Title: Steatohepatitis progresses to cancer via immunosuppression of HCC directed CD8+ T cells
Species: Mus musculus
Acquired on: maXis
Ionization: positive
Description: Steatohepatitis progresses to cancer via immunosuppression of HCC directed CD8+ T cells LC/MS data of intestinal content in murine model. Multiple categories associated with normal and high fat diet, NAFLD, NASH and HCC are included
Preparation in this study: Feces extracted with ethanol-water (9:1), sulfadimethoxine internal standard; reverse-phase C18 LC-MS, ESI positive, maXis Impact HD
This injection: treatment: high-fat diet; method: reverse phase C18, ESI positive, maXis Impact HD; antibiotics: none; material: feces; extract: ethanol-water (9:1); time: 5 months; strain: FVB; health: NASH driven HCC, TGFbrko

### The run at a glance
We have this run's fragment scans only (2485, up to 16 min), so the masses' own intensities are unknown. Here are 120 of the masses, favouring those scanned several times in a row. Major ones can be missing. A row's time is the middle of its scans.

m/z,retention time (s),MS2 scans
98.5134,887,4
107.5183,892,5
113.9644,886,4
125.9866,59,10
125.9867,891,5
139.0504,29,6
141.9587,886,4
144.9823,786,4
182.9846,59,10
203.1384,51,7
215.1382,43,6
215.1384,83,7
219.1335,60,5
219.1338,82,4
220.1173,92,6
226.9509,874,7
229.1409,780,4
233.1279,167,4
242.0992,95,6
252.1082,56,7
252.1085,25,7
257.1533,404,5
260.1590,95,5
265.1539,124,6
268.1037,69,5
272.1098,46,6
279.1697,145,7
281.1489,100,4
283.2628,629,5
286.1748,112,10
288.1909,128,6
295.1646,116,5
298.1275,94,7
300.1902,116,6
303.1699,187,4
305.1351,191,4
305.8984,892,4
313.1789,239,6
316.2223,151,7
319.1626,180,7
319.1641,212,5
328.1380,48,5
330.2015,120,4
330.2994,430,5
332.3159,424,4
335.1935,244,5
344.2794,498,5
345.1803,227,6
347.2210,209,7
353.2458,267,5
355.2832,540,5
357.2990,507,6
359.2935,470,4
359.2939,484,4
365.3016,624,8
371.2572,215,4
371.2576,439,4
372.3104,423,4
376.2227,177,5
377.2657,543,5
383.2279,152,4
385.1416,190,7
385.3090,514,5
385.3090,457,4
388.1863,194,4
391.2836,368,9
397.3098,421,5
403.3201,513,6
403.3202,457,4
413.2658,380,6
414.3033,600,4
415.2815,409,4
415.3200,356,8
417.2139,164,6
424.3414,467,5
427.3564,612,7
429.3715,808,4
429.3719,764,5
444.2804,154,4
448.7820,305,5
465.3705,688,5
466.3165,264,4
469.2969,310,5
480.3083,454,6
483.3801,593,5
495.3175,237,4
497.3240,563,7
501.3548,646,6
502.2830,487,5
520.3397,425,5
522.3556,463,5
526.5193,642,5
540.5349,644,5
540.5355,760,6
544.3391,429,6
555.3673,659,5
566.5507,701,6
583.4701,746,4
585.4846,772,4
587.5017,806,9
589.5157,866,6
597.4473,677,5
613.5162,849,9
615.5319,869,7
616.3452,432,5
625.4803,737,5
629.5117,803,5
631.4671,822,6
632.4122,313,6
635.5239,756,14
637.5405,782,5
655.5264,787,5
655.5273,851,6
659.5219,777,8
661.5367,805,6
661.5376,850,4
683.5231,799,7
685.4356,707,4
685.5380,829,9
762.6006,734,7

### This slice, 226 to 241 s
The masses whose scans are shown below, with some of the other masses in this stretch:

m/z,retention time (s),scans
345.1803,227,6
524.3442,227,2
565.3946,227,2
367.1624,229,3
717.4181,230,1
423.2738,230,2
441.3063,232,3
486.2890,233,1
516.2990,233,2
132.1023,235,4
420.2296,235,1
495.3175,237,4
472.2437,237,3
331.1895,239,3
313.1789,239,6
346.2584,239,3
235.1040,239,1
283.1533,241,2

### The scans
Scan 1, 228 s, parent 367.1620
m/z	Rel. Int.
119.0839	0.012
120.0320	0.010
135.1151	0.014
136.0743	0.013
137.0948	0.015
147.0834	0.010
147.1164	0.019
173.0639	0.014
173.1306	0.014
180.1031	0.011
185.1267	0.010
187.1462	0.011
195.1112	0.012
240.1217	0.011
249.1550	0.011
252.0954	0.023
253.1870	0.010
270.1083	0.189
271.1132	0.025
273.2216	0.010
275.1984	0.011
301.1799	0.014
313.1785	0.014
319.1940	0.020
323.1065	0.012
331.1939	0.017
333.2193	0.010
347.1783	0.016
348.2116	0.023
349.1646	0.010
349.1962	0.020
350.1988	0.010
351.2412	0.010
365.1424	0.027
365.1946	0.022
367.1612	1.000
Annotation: Best ion formula, uncertain: C19H24N2NaO4+.

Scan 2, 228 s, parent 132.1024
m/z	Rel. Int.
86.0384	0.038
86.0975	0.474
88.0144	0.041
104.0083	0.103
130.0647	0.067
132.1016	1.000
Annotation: C6H14NO2+; most likely C6H13NO2 as [M+H]+. No structure assigned. This scan alone may not settle the call.
Fragment ions:
- m/z 132.1016 C6H14NO2+ precursor
- m/z 86.0975 C5H12N+ loss of CH2O2
Candidates for C6H13NO2 [M+H]+, with the chance of each:
- 0.21 Isoleucine, CCC(C)C(N)C(=O)O
- 0.04 Leucine, CC(C)CC(N)C(=O)O
- 0.75 none of these

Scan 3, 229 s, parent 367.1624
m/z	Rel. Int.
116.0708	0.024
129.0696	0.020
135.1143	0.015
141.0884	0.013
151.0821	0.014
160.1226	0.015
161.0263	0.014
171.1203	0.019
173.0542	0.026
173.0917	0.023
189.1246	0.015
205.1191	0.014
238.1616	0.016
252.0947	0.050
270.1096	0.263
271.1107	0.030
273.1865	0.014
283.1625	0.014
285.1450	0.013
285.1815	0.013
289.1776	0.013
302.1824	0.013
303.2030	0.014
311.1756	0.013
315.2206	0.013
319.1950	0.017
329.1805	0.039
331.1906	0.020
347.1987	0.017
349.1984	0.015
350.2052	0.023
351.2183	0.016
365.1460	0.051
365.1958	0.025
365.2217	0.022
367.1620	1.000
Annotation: C19H24N2NaO4+; most likely C19H24N2O4 as [M+Na]+. No structure assigned.
Fragment ions:
- m/z 367.1620 C19H24N2NaO4+ precursor
- m/z 270.1096 C14H17NNaO3+ loss of C5H7NO
- m/z 205.1191 C8H17N2O4+ loss of C11H7Na
- m/z 189.1246 C11H18NaO+ loss of C8H6N2O3
- m/z 173.0917 C7H13N2O3+ loss of C12H11NaO
- m/z 173.0542 C4H10N2NaO4+ loss of C15H14
- m/z 141.0884 C6H14NaO2+
- m/z 129.0696 C10H9+
- m/z 116.0708 C5H10NO2+
Candidates for C19H24N2O4 [M+Na]+, with the chance of each:
- 0.11 O=C(O)C1CCCN1C(=O)C1CCN(C(=O)Cc2ccccc2)CC1 (in silico)
- 0.89 none of these

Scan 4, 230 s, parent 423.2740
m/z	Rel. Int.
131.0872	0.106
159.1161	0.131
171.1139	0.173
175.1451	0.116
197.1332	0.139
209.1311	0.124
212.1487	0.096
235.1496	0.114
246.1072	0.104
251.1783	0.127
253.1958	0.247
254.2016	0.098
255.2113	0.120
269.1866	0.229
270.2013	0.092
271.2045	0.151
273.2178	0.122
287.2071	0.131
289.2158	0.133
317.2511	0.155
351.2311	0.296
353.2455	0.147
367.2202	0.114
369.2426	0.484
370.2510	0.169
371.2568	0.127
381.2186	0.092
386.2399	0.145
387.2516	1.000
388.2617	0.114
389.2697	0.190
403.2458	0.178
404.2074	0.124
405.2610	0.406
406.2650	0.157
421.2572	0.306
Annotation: The ion is C24H39O6+.

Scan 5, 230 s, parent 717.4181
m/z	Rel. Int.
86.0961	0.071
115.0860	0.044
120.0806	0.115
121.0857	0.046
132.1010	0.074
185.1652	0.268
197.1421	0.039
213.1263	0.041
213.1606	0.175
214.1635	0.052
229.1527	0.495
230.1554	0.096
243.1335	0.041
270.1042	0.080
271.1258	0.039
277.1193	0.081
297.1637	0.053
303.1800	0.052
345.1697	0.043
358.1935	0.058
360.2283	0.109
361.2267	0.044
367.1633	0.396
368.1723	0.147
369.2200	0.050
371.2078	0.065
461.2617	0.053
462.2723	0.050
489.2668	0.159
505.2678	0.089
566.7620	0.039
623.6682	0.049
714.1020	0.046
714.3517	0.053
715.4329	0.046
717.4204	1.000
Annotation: C36H57N6O9+; most likely C36H56N6O9 as [M+H]+. No structure assigned. This scan alone may not settle the call.
Fragment ions:
- m/z 717.4204 C36H57N6O9+ precursor
- m/z 489.2668 C20H37N6O8+
- m/z 461.2617 C20H37N4O8+
- m/z 360.2283 C20H30N3O3+
- m/z 358.1935 C11H28N5O8+
- m/z 345.1697 C20H25O5+
- m/z 303.1800 C15H27O6+
- m/z 297.1637 C23H21+
- m/z 271.1258 C7H19N4O7+
- m/z 270.1042 C6H16N5O7+
- m/z 243.1335 C11H19N2O4+
- m/z 213.1606 C11H21N2O2+
- m/z 185.1652 C10H21N2O+
- m/z 120.0806 C8H10N+
- m/z 115.0860 C5H11N2O+
- m/z 86.0961 C5H12N+

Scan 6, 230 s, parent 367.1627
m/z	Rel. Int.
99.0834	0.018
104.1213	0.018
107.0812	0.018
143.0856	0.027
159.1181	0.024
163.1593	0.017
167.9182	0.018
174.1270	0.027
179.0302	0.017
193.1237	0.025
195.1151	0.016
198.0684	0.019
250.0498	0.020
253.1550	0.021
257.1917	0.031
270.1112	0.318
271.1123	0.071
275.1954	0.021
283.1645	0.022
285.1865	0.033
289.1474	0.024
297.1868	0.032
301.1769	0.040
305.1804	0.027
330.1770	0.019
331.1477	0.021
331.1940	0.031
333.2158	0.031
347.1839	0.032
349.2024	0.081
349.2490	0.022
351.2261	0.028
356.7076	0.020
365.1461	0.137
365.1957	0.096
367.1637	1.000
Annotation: C19H24N2NaO4+; most likely C19H24N2O4 as [M+Na]+. No structure assigned.

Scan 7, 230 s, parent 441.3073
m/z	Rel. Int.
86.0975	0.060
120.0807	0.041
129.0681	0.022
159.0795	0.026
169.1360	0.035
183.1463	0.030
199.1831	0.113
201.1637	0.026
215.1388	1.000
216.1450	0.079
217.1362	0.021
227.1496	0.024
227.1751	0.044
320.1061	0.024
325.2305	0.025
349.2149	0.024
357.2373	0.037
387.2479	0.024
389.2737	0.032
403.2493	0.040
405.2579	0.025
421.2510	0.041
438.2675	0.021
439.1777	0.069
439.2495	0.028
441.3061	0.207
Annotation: C22H41N4O5+; most likely C22H40N4O5 as [M+H]+. No structure assigned. Class: Polypeptides. This scan alone may not settle the call.
Fragment ions:
- m/z 441.3061 C22H41N4O5+ precursor
- m/z 227.1751 C12H23N2O2+
- m/z 215.1388 C10H19N2O3+
- m/z 120.0807 C8H10N+
- m/z 86.0975 C5H12N+
Candidates for C22H40N4O5 [M+H]+, with the chance of each:
- 0.04 CCC(C)C(NC(=O)C(N)CC(C)C)C(=O)N1CCCC1C(=O)NC(C(=O)O)C(C)C (in silico)
- 0.04 CC(C)CC(N)C(=O)NC(CC(C)C)C(=O)N1CCCC1C(=O)NC(C(=O)O)C(C)C (in silico)
- 0.03 CCC(C)C(N)C(=O)NC(C(=O)N1CCCC1C(=O)NC(C(=O)O)C(C)C)C(C)CC (in silico)
- 0.89 none of these

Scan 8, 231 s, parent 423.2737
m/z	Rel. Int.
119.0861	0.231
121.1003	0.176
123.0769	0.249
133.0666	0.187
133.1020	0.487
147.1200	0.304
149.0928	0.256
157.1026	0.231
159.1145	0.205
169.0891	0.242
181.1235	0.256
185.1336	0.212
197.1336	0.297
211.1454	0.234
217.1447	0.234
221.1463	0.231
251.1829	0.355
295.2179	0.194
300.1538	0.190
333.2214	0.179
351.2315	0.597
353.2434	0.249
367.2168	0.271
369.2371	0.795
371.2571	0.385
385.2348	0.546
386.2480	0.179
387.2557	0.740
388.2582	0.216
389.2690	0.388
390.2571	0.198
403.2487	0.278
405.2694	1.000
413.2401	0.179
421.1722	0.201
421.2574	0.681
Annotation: Best ion formula, uncertain: C24H39O6+.

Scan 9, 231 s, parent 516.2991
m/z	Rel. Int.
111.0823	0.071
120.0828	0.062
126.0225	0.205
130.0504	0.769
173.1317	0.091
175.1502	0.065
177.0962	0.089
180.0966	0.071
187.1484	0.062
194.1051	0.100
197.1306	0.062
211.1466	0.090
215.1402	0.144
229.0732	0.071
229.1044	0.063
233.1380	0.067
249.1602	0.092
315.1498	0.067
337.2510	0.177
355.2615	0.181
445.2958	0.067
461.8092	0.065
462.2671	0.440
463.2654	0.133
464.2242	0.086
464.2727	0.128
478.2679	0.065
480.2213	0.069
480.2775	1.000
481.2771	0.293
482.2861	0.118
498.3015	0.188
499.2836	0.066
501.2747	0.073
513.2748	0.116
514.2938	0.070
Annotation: C26H46NO7S+; most likely C26H45NO7S as [M+H]+. No structure assigned. Class: Steroids and steroid derivatives.
Fragment ions:
- m/z 480.2775 C26H42NO5S+ loss of 2 H2O
- m/z 462.2671 C26H40NO4S+ loss of 3 H2O
- m/z 233.1380 C11H21O5+
- m/z 229.1044 C15H17S+
- m/z 187.1484 C14H19+
- m/z 130.0504 C5H8NO3+
- m/z 126.0225 C2H8NO3S+
Candidates for C26H45NO7S [M+H]+, with the chance of each:
- 0.14 taurohyocholic acid, CC(CCC(=O)NCCS(=O)(=O)O)C1CCC2C3C(O)C(O)C4CC(O)CCC4(C)C3CCC12C
- 0.06 CC(CCC(=O)NCCS(=O)(=O)O)C1CCC2C3(O)CCC4CC(O)CCC4(C)C3CC(O)C12C
- 0.03 CC(CCC(=O)NCCS(=O)(=O)O)C1CCC2C3CC(O)C4CC(O)CCC4(C)C3CC(O)C12C
- 0.77 none of these

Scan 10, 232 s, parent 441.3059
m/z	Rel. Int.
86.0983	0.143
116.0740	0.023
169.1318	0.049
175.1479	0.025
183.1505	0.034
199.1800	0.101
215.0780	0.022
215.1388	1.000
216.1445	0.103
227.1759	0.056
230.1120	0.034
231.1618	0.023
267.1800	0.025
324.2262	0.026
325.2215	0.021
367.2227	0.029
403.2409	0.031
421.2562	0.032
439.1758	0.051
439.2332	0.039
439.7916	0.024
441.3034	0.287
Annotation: C22H41N4O5+; most likely C22H40N4O5 as [M+H]+. No structure assigned. Class: Polypeptides. This scan alone may not settle the call.
Fragment ions:
- m/z 441.3034 C22H41N4O5+ precursor
- m/z 227.1759 C12H23N2O2+
- m/z 215.1388 C10H19N2O3+
- m/z 199.1800 C11H23N2O+
Candidates for C22H40N4O5 [M+H]+, with the chance of each:
- 0.04 CCC(C)C(NC(=O)C(N)CC(C)C)C(=O)N1CCCC1C(=O)NC(C(=O)O)C(C)C (in silico)
- 0.04 CC(C)CC(N)C(=O)NC(CC(C)C)C(=O)N1CCCC1C(=O)NC(C(=O)O)C(C)C (in silico)
- 0.03 CCC(C)C(N)C(=O)NC(C(=O)N1CCCC1C(=O)NC(C(=O)O)C(C)C)C(C)CC (in silico)
- 0.89 none of these

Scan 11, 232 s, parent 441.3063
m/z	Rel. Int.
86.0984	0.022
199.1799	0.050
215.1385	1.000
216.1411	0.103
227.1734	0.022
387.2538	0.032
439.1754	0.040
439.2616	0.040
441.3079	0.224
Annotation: C22H41N4O5+; most likely C22H40N4O5 as [M+H]+. No structure assigned. This scan alone may not settle the call.
Fragment ions:
- m/z 441.3079 C22H41N4O5+ precursor
- m/z 215.1385 C10H19N2O3+
- m/z 199.1799 C11H23N2O+
Candidates for C22H40N4O5 [M+H]+, with the chance of each:
- 0.04 CCC(C)C(NC(=O)C(N)CC(C)C)C(=O)N1CCCC1C(=O)NC(C(=O)O)C(C)C (in silico)
- 0.04 CC(C)CC(N)C(=O)NC(CC(C)C)C(=O)N1CCCC1C(=O)NC(C(=O)O)C(C)C (in silico)
- 0.03 CCC(C)C(N)C(=O)NC(C(=O)N1CCCC1C(=O)NC(C(=O)O)C(C)C)C(C)CC (in silico)
- 0.89 none of these

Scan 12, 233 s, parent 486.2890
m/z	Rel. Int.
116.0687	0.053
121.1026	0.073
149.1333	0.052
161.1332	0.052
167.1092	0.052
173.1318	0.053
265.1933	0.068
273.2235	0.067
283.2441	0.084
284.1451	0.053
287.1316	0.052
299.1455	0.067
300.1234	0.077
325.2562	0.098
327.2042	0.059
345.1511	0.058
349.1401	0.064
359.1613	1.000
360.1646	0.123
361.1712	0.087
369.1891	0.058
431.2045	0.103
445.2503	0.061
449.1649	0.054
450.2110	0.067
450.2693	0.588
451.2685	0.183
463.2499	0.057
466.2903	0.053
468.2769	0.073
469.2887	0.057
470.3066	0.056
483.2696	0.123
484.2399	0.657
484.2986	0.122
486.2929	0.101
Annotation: Neutral losses: 2 H2O to 450.2693. By mass alone: 161.1332 C12H17+, 149.1333 C11H17+. No confident formula. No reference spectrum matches.

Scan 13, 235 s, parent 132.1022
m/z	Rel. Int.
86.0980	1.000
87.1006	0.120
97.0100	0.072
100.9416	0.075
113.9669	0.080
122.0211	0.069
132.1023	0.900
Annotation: Best ion formula, uncertain: C6H14NO2+. This scan alone may not settle the call.

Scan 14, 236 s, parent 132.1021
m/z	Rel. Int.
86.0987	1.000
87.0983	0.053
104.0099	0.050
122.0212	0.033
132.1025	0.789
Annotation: Best ion formula, uncertain: C6H14NO2+. This scan alone may not settle the call.

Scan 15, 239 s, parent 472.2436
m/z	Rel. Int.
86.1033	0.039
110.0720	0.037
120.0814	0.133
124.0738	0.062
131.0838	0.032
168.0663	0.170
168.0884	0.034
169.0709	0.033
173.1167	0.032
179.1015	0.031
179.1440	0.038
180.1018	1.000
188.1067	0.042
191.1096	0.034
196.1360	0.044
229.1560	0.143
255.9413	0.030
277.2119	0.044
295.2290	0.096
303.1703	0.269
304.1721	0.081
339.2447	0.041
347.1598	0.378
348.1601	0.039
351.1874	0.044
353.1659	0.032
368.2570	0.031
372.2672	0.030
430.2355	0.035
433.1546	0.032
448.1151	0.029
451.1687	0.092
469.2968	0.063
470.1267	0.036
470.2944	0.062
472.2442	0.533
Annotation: Best ion formula, uncertain: C25H34N3O6+.
Fragment ions:
- m/z 472.2442 C25H34N3O6+ precursor
- m/z 347.1598 C18H23N2O5+ loss of C7H11NO
- m/z 339.2447 C22H31N2O+ loss of C3H3NO5
- m/z 303.1703 C17H23N2O3+ loss of C8H11NO3
- m/z 188.1067 C12H14NO+
- m/z 180.1018 C10H14NO2+
- m/z 168.0663 C8H10NO3+
- m/z 120.0814 C8H10N+

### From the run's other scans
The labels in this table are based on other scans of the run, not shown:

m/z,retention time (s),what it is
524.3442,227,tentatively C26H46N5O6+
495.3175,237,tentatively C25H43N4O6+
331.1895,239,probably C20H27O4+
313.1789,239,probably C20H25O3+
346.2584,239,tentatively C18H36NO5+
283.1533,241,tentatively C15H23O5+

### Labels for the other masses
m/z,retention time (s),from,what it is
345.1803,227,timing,probably [M+H]+ of the molecule that gives 367.1624 (C19H24N2O4)
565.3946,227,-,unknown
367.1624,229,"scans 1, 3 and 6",probably C19H24N2O4 [M+Na]+
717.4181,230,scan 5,probably C36H56N6O9 [M+H]+
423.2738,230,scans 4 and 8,probably C24H39O6+
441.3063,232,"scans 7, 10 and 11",probably C22H40N4O5 [M+H]+
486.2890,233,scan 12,unknown
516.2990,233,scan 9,probably C26H45NO7S [M+H]+
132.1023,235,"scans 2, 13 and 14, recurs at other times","probably C6H13NO2 [M+H]+ (perhaps background, or a peak's tail)"
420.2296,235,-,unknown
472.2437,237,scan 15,tentatively C25H34N3O6+
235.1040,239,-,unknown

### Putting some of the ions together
- At 229 s, 2 masses probably come from one molecule, C19H24N2O4: 367.1624 [M+Na]+ and 345.1803 [M+H]+.